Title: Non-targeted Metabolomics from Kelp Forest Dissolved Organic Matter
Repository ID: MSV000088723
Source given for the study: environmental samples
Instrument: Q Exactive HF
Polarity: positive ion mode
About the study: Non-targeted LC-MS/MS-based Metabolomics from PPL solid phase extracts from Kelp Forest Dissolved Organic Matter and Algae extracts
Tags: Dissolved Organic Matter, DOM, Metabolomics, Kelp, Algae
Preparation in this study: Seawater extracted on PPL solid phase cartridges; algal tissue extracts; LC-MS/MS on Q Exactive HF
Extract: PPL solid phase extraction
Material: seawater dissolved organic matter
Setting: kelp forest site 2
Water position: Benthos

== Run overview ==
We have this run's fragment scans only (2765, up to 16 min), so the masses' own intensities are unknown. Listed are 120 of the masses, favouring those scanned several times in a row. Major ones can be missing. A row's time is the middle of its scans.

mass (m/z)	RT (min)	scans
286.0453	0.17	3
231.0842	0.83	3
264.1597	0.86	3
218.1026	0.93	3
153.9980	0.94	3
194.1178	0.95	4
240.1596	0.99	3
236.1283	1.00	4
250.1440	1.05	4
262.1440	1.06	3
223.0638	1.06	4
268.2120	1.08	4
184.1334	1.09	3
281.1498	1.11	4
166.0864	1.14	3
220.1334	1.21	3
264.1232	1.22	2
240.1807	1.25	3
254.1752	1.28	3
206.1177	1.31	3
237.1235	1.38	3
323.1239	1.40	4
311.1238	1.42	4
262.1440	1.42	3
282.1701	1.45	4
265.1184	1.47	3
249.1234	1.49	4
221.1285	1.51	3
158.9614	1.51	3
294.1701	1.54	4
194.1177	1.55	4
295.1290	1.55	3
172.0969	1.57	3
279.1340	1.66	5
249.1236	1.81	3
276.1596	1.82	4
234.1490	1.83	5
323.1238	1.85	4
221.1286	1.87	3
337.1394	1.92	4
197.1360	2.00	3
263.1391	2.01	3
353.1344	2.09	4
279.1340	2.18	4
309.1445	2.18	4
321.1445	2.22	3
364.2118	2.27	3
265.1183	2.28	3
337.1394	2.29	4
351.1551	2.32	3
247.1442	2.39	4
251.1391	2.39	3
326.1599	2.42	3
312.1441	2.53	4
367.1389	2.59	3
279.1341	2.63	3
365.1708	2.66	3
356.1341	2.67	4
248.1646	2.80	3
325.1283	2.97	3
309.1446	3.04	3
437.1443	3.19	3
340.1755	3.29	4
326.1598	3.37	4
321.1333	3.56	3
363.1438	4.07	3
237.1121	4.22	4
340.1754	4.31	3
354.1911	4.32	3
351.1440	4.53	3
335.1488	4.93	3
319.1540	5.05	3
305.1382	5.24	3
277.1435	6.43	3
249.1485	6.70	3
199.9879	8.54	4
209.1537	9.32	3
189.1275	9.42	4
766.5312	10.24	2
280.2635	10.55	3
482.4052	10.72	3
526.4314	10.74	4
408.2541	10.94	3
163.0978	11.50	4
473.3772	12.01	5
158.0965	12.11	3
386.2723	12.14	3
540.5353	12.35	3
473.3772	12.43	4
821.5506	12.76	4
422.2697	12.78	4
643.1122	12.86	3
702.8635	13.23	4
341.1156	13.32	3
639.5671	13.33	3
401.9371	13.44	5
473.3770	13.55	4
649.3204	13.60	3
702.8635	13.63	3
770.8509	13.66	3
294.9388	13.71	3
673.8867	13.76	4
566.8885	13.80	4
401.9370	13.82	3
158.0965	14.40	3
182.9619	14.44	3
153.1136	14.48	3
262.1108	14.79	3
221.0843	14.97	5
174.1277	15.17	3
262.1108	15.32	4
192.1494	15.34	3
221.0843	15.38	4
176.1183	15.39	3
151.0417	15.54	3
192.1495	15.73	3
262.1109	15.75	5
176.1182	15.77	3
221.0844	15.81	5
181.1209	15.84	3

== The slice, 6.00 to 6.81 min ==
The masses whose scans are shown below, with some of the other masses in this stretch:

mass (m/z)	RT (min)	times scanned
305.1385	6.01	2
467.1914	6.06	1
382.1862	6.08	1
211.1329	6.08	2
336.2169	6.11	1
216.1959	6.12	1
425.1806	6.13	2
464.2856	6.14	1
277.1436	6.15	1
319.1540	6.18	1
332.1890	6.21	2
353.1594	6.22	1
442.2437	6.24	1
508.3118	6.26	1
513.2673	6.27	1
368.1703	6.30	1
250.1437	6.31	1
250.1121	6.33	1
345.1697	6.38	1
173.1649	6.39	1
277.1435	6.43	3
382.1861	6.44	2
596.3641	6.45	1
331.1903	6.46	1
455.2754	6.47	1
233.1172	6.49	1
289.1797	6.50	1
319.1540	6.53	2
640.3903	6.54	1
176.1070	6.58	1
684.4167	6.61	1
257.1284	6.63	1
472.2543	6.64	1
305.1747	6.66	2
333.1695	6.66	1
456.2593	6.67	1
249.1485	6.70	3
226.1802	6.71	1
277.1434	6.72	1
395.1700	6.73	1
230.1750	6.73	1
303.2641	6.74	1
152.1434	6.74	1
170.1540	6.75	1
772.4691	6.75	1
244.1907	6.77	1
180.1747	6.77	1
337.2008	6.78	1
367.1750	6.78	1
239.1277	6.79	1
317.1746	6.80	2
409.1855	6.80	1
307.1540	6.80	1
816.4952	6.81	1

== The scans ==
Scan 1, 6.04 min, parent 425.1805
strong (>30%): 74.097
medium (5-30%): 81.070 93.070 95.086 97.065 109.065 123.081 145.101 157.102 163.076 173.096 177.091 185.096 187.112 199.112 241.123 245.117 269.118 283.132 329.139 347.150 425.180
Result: Tentative composition C21H29O9+.
Fragment ions:
  81.070 = C6H9+
  93.070 = C7H9+
  95.086 = C7H11+
  97.065 = C6H9O+
  109.065 = C7H9O+
  123.081 = C8H11O+
  145.101 = C11H13+
  157.102 = C12H13+
  163.076 = C10H11O2+
  173.096 = C12H13O+
  177.091 = C11H13O2+
  185.096 = C13H13O+
  187.112 = C13H15O+
  199.112 = C14H15O+
  241.123 = C16H17O2+
  329.139 = C19H21O5+
  347.150 = C19H23O6+
  425.180 = precursor
Chance of each structure for C21H28O9 [M+H]+:
  neosolaniol, CC(=O)OCC12CC(OC(C)=O)C(C)=CC1OC1C(O)C(OC(C)=O)C2(C)C12CO2: 0.21
  not listed: 0.79

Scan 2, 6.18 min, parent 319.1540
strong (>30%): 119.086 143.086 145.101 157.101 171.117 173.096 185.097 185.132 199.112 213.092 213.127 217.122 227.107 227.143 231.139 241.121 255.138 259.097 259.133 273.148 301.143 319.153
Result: C18H23O5+; most likely C18H22O5 as [M+H]+. No structure assigned.
Fragment ions:
  119.086 = C9H11+
  143.086 = C11H11+
  145.101 = C11H13+
  157.101 = C12H13+
  171.117 = C13H15+
  173.096 = C12H13O+
  185.097 = C13H13O+
  185.132 = C14H17+
  199.112 = C14H15O+
  213.092 = C14H13O2+
  213.127 = C15H17O+
  217.122 = C14H17O2+
  227.107 = C15H15O2+
  227.143 = C16H19O+
  231.139 = C15H19O2+
  259.097 = C15H15O4+
  259.133 = C16H19O3+
  319.153 = precursor

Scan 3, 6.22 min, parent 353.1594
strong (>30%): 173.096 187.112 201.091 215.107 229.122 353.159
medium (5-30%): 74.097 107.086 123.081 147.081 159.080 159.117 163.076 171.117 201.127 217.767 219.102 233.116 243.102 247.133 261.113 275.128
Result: C18H25O7+; most likely C18H24O7 as [M+H]+. No structure assigned.
Fragment ions:
  107.086 = C8H11+
  123.081 = C8H11O+
  147.081 = C10H11O+
  159.080 = C11H11O+
  159.117 = C12H15+
  163.076 = C10H11O2+
  171.117 = C13H15+
  173.096 = C12H13O+
  187.112 = C13H15O+
  201.091 = C13H13O2+
  201.127 = C14H17O+
  215.107 = C14H15O2+
  219.102 = C13H15O3+
  243.102 = C15H15O3+
  247.133 = C15H19O3+
  261.113 = C15H17O4+
  275.128 = C16H19O4+
  353.159 = precursor

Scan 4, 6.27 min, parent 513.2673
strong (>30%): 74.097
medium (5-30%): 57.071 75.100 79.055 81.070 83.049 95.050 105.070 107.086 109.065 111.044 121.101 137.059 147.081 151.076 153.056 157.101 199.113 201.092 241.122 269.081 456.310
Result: Small ions: 151.076 C9H11O2+, 147.081 C10H11O+, 121.101 C9H13+, 111.044 C6H7O2+, 109.065 C7H9O+, 107.086 C8H11+, 105.070 C8H9+, 95.050 C6H7O+, 83.049 C5H7O+, 81.070 C6H9+, 79.055 C6H7+, 74.097 C4H12N+.

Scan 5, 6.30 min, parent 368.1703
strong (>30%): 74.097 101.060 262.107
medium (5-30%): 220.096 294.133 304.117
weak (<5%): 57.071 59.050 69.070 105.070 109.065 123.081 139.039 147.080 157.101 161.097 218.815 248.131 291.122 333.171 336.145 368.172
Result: C18H26NO7+; most likely C18H25NO7 as [M+H]+. No structure assigned.
Fragment ions:
  74.097 = C4H12N+
  101.060 = C5H9O2+
  220.096 = C12H14NO3+
  262.107 = C14H16NO4+
  368.172 = precursor

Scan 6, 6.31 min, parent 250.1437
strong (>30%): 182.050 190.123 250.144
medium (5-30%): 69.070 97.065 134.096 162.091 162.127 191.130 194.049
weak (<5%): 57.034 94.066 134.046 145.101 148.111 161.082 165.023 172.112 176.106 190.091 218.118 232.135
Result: Composition C14H20NO3+; not identified further.
Fragment ions:
  57.034 = C3H5O+
  69.070 = C5H9+
  97.065 = C6H9O+
  134.096 = C9H12N+
  162.091 = C10H12NO+
  162.127 = C11H16N+
  172.112 = C12H14N+
  190.123 = C12H16NO+
  191.130 = C12H17NO+•
  250.144 = precursor

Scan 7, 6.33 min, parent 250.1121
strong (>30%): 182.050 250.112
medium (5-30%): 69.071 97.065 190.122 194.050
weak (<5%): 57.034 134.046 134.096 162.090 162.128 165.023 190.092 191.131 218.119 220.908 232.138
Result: Likely N-(3-methylbut-2-enyl)-2-methylsulfanyl-7H-purin-6-amine, CSc1nc(NCC=C(C)C)c2[nH]cnc2n1 (C11H15N5S, [M+H]+). Class: Imidazopyrimidines.
Fragment ions:
  69.071 = C5H9+ from *CC=C(C)C
  134.046 = C5H4N5+
  182.050 = C6H8N5S+ from *Nc1nc(SC)nc2nc[nH]c12
  190.122 = C10H14N4+•
  194.050 = C7H8N5S+ from *CNc1nc(SC)nc2nc[nH]c12
  250.112 = precursor
Chance of each structure for C11H15N5S [M+H]+:
  N-(3-methylbut-2-enyl)-2-methylsulfanyl-7H-purin-6-amine, CSc1nc(NCC=C(C)C)c2[nH]cnc2n1: 0.75
  not listed: 0.25

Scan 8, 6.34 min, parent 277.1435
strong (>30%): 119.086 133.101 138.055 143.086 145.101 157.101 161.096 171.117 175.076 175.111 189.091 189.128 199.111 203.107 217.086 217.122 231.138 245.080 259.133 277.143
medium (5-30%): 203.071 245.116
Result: Composition C16H21O4+; not identified further.
Fragment ions:
  119.086 = C9H11+
  133.101 = C10H13+
  143.086 = C11H11+
  145.101 = C11H13+
  157.101 = C12H13+
  161.096 = C11H13O+
  171.117 = C13H15+
  175.076 = C11H11O2+
  175.111 = C12H15O+
  189.091 = C12H13O2+
  189.128 = C13H17O+
  203.071 = C12H11O3+
  203.107 = C13H15O2+
  217.086 = C13H13O3+
  217.122 = C14H17O2+
  231.138 = C15H19O2+
  277.143 = precursor

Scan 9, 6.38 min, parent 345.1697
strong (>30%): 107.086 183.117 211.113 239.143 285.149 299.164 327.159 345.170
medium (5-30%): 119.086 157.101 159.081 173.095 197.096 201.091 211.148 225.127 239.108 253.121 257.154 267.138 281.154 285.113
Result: C20H25O5+; most likely C20H24O5 as [M+H]+. No structure assigned.
Fragment ions:
  107.086 = C8H11+
  119.086 = C9H11+
  157.101 = C12H13+
  159.081 = C11H11O+
  183.117 = C14H15+
  197.096 = C14H13O+
  201.091 = C13H13O2+
  211.113 = C15H15O+
  211.148 = C16H19+
  225.127 = C16H17O+
  239.108 = C16H15O2+
  239.143 = C17H19O+
  257.154 = C17H21O2+
  281.154 = C19H21O2+
  285.113 = C17H17O4+
  285.149 = C18H21O3+
  299.164 = C19H23O3+
  345.170 = precursor

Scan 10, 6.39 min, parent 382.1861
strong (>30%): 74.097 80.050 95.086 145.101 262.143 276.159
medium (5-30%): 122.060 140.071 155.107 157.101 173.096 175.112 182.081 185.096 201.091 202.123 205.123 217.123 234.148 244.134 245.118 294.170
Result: C19H28NO7+; most likely C19H27NO7 as [M+H]+. No structure assigned.
Fragment ions:
  74.097 = C4H12N+
  80.050 = C5H6N+
  95.086 = C7H11+
  122.060 = C7H8NO+
  140.071 = C7H10NO2+
  145.101 = C11H13+
  155.107 = C9H15O2+
  157.101 = C12H13+
  173.096 = C12H13O+
  175.112 = C12H15O+
  182.081 = C9H12NO3+
  185.096 = C13H13O+
  201.091 = C13H13O2+
  202.123 = C13H16NO+
  205.123 = C13H17O2+
  217.123 = C14H17O2+
  244.134 = C15H18NO2+
  245.118 = C15H17O3+
  276.159 = C16H22NO3+

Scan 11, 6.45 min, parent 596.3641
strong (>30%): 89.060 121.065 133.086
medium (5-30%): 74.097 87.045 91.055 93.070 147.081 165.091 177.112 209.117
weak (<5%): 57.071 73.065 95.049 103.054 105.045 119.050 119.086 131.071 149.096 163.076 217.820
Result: Likely OCCOCCOCCOCCOCCOCCOCCOCCOCCOCCOCCOc1ccccc1 (C28H50O12, [M+NH4]+). Class: Phenol ethers.
Fragment ions:
  87.045 = C4H7O2+
  89.060 = C4H9O2+ from *CCOCCO
  91.055 = C7H7+
  93.070 = C7H9+
  103.054 = C8H7+
  121.065 = C8H9O+ from *CCOc1ccccc1
  133.086 = C6H13O3+ from *CCOCCOCCO
  147.081 = C10H11O+
  165.091 = C10H13O2+ from *CCOCCOc1ccccc1
  177.112 = C8H17O4+ from *CCOCCOCCOCCO
  209.117 = C12H17O3+ from *CCOCCOCCOc1ccccc1
Chance of each structure for C28H50O12 [M+NH4]+:
  OCCOCCOCCOCCOCCOCCOCCOCCOCCOCCOCCOc1ccccc1: 0.77
  not listed: 0.23

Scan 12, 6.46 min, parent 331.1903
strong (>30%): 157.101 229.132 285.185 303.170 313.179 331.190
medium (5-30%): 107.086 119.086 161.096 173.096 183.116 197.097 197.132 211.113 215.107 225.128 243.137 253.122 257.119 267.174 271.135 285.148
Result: Composition C20H27O4+; not identified further.

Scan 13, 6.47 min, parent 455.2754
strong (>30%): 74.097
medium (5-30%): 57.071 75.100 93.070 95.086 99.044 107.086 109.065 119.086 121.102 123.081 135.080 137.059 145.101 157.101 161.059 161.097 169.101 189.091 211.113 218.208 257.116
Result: Tentative composition C23H39N2O7+. Another ion of the same compound would help confirm this.
Fragment ions:
  57.071 = C4H9+
  74.097 = C4H12N+
  93.070 = C7H9+
  95.086 = C7H11+
  99.044 = C5H7O2+
  107.086 = C8H11+
  109.065 = C7H9O+
  119.086 = C9H11+
  121.102 = C9H13+
  123.081 = C8H11O+
  135.080 = C9H11O+
  137.059 = C8H9O2+
  145.101 = C11H13+
  157.101 = C12H13+
  161.059 = C10H9O2+
  161.097 = C11H13O+
  169.101 = C13H13+
  189.091 = C12H13O2+
  211.113 = C15H15O+

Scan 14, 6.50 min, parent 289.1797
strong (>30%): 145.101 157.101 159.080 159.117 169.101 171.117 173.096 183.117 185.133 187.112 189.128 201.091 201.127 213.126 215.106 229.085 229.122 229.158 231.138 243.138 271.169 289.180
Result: Composition C18H25O3+; not identified further.
Fragment ions:
  145.101 = C11H13+
  157.101 = C12H13+
  159.080 = C11H11O+
  159.117 = C12H15+
  169.101 = C13H13+
  171.117 = C13H15+
  173.096 = C12H13O+
  183.117 = C14H15+
  185.133 = C14H17+
  187.112 = C13H15O+
  189.128 = C13H17O+
  201.091 = C13H13O2+
  201.127 = C14H17O+
  229.122 = C15H17O2+
  243.138 = C16H19O2+
  271.169 = C18H23O2+
  289.180 = precursor

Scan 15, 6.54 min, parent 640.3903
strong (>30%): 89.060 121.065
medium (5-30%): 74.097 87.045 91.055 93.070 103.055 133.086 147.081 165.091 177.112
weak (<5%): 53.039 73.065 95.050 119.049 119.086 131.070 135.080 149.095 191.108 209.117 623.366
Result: Likely OCCOCCOCCOCCOCCOCCOCCOCCOCCOCCOCCOCCOc1ccccc1 (C30H54O13, [M+NH4]+). Class: Phenol ethers.
Fragment ions:
  87.045 = C4H7O2+
  89.060 = C4H9O2+ from *CCOCCO
  91.055 = C7H7+
  93.070 = C7H9+
  95.050 = C6H7O+ from *Oc1ccccc1
  103.055 = C8H7+
  121.065 = C8H9O+ from *CCOc1ccccc1
  133.086 = C6H13O3+ from *CCOCCOCCO
  147.081 = C10H11O+
  165.091 = C10H13O2+ from *CCOCCOc1ccccc1
  177.112 = C8H17O4+ from *CCOCCOCCOCCO
  209.117 = C12H17O3+ from *CCOCCOCCOc1ccccc1
Chance of each structure for C30H54O13 [M+NH4]+:
  OCCOCCOCCOCCOCCOCCOCCOCCOCCOCCOCCOCCOc1ccccc1: 0.75
  not listed: 0.25

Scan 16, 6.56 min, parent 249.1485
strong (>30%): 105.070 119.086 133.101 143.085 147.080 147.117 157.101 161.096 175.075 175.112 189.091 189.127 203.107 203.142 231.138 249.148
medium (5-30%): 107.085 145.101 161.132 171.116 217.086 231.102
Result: C15H21O3+; most likely C15H20O3 as [M+H]+. No structure assigned.
Fragment ions:
  105.070 = C8H9+
  107.085 = C8H11+
  119.086 = C9H11+
  133.101 = C10H13+
  143.085 = C11H11+
  145.101 = C11H13+
  147.080 = C10H11O+
  147.117 = C11H15+
  157.101 = C12H13+
  161.096 = C11H13O+
  161.132 = C12H17+
  175.075 = C11H11O2+
  175.112 = C12H15O+
  189.091 = C12H13O2+
  189.127 = C13H17O+
  203.107 = C13H15O2+
  231.138 = C15H19O2+
  249.148 = precursor

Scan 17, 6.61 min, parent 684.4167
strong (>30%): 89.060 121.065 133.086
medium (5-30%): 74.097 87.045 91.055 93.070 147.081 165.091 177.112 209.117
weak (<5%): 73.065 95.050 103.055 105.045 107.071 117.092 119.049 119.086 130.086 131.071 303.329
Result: Tentatively OCCOCCOCCOCCOCCOCCOCCOCCOCCOCCOCCOCCOCCOc1ccccc1 (C32H58O14, [M+NH4]+). Class: Phenol ethers.
Fragment ions:
  87.045 = C4H7O2+
  89.060 = C4H9O2+
  91.055 = C7H7+
  93.070 = C7H9+
  95.050 = C6H7O+
  121.065 = C8H9O+
  133.086 = C6H13O3+
  147.081 = C10H11O+
  165.091 = C10H13O2+
  177.112 = C8H17O4+
  209.117 = C12H17O3+
Chance of each structure for C32H58O14 [M+NH4]+:
  OCCOCCOCCOCCOCCOCCOCCOCCOCCOCCOCCOCCOCCOc1ccccc1: 0.61
  not listed: 0.39

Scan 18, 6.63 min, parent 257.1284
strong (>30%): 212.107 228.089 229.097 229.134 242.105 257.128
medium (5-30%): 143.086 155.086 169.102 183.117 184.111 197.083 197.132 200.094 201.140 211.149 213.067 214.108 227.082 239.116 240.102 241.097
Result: Mass differences fit CO to 229.134, C2H4 to 229.097, CH3NO to 212.107. Small ions: 169.102 C13H13+, 155.086 C12H11+, 143.086 C11H11+.

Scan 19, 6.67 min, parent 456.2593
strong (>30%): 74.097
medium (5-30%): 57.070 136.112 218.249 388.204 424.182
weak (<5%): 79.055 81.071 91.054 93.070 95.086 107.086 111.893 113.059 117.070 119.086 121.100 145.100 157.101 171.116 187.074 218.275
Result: Tentative formulas, best first: C23H38NO8+, score 0.44. Small ions: 74.097 C4H12N+, 57.070 C4H9+.

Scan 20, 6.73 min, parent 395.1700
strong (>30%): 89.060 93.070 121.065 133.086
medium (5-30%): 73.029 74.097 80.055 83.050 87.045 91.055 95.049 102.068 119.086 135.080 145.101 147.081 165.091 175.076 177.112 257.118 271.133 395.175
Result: Tentative composition C20H27O8+.
Fragment ions:
  73.029 = C3H5O2+
  83.050 = C5H7O+
  87.045 = C4H7O2+
  89.060 = C4H9O2+
  91.055 = C7H7+
  93.070 = C7H9+
  95.049 = C6H7O+
  119.086 = C9H11+
  121.065 = C8H9O+
  133.086 = C6H13O3+
  135.080 = C9H11O+
  145.101 = C11H13+
  147.081 = C10H11O+
  165.091 = C10H13O2+
  175.076 = C11H11O2+
  177.112 = C8H17O4+
  257.118 = C16H17O3+
  271.133 = C17H19O3+
  395.175 = precursor

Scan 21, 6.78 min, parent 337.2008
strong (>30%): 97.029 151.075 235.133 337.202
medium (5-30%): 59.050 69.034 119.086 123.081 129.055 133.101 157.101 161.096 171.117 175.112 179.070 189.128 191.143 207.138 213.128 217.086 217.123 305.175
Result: C19H29O5+; most likely C19H28O5 as [M+H]+. No structure assigned.
Fragment ions:
  59.050 = C3H7O+
  69.034 = C4H5O+
  97.029 = C5H5O2+
  119.086 = C9H11+
  123.081 = C8H11O+
  129.055 = C6H9O3+
  133.101 = C10H13+
  151.075 = C9H11O2+
  157.101 = C12H13+
  161.096 = C11H13O+
  171.117 = C13H15+
  175.112 = C12H15O+
  179.070 = C10H11O3+
  189.128 = C13H17O+
  191.143 = C13H19O+
  207.138 = C13H19O2+
  217.123 = C14H17O2+
  235.133 = C14H19O3+
  305.175 = C18H25O4+
  337.202 = precursor

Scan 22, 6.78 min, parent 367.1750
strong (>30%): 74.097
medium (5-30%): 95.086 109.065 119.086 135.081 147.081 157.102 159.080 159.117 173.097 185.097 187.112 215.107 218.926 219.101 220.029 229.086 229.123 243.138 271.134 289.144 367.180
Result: Tentative composition C19H27O7+.
Fragment ions:
  95.086 = C7H11+
  109.065 = C7H9O+
  119.086 = C9H11+
  135.081 = C9H11O+
  147.081 = C10H11O+
  157.102 = C12H13+
  159.080 = C11H11O+
  159.117 = C12H15+
  173.097 = C12H13O+
  185.097 = C13H13O+
  187.112 = C13H15O+
  215.107 = C14H15O2+
  219.101 = C13H15O3+
  229.123 = C15H17O2+
  243.138 = C16H19O2+
  271.134 = C17H19O3+
  289.144 = C17H21O4+
  367.180 = precursor

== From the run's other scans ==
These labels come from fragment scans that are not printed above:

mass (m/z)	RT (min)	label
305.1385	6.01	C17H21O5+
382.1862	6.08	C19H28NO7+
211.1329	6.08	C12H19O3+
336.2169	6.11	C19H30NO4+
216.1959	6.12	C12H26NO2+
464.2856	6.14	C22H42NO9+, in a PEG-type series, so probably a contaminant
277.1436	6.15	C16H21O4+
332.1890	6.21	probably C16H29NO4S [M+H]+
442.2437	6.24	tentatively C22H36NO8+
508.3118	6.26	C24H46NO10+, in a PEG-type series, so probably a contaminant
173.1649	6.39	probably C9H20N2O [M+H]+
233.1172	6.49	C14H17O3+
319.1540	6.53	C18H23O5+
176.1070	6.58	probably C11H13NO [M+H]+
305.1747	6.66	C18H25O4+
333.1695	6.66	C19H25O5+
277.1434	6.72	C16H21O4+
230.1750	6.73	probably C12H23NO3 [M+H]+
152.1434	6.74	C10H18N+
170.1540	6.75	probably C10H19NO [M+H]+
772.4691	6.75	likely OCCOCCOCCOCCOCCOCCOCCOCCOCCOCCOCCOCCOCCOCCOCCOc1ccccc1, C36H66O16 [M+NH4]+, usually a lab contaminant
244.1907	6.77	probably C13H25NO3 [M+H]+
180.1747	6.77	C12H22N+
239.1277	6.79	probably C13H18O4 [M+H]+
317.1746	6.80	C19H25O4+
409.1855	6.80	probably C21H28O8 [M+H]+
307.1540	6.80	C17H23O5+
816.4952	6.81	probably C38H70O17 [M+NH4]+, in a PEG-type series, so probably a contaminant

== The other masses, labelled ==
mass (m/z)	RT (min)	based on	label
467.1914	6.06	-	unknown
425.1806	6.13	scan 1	tentatively C21H29O9+
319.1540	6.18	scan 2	probably C18H22O5 [M+H]+
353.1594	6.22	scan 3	probably C18H24O7 [M+H]+
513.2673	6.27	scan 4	unknown
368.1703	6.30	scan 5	probably C18H25NO7 [M+H]+
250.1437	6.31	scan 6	C14H20NO3+
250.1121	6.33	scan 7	likely N-(3-methylbut-2-enyl)-2-methylsulfanyl-7H-purin-6-amine, C11H15N5S [M+H]+
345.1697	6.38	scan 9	probably C20H24O5 [M+H]+
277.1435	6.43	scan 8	C16H21O4+
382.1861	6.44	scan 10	probably C19H27NO7 [M+H]+
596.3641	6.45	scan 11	likely OCCOCCOCCOCCOCCOCCOCCOCCOCCOCCOCCOc1ccccc1, C28H50O12 [M+NH4]+, usually a lab contaminant
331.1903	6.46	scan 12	probably C20H27O4+
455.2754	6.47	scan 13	tentatively C23H39N2O7+
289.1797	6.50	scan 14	C18H25O3+
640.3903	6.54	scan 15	likely OCCOCCOCCOCCOCCOCCOCCOCCOCCOCCOCCOCCOc1ccccc1, C30H54O13 [M+NH4]+, usually a lab contaminant
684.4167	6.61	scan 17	tentatively OCCOCCOCCOCCOCCOCCOCCOCCOCCOCCOCCOCCOCCOc1ccccc1, C32H58O14 [M+NH4]+, usually a lab contaminant
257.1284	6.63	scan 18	unknown
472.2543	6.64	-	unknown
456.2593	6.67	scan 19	unknown
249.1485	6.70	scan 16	probably C15H20O3 [M+H]+
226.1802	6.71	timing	probably [M+H-H2O]+ of the molecule that gives 244.1907 (C13H25NO3)
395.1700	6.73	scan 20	tentatively C20H27O8+
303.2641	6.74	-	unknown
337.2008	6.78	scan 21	probably C19H28O5 [M+H]+
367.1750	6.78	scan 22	tentatively C19H27O7+

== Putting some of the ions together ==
- At 6.77 min, 2 masses probably come from one molecule, C13H25NO3: 244.1907 [M+H]+ and 226.1802 [M+H-H2O]+.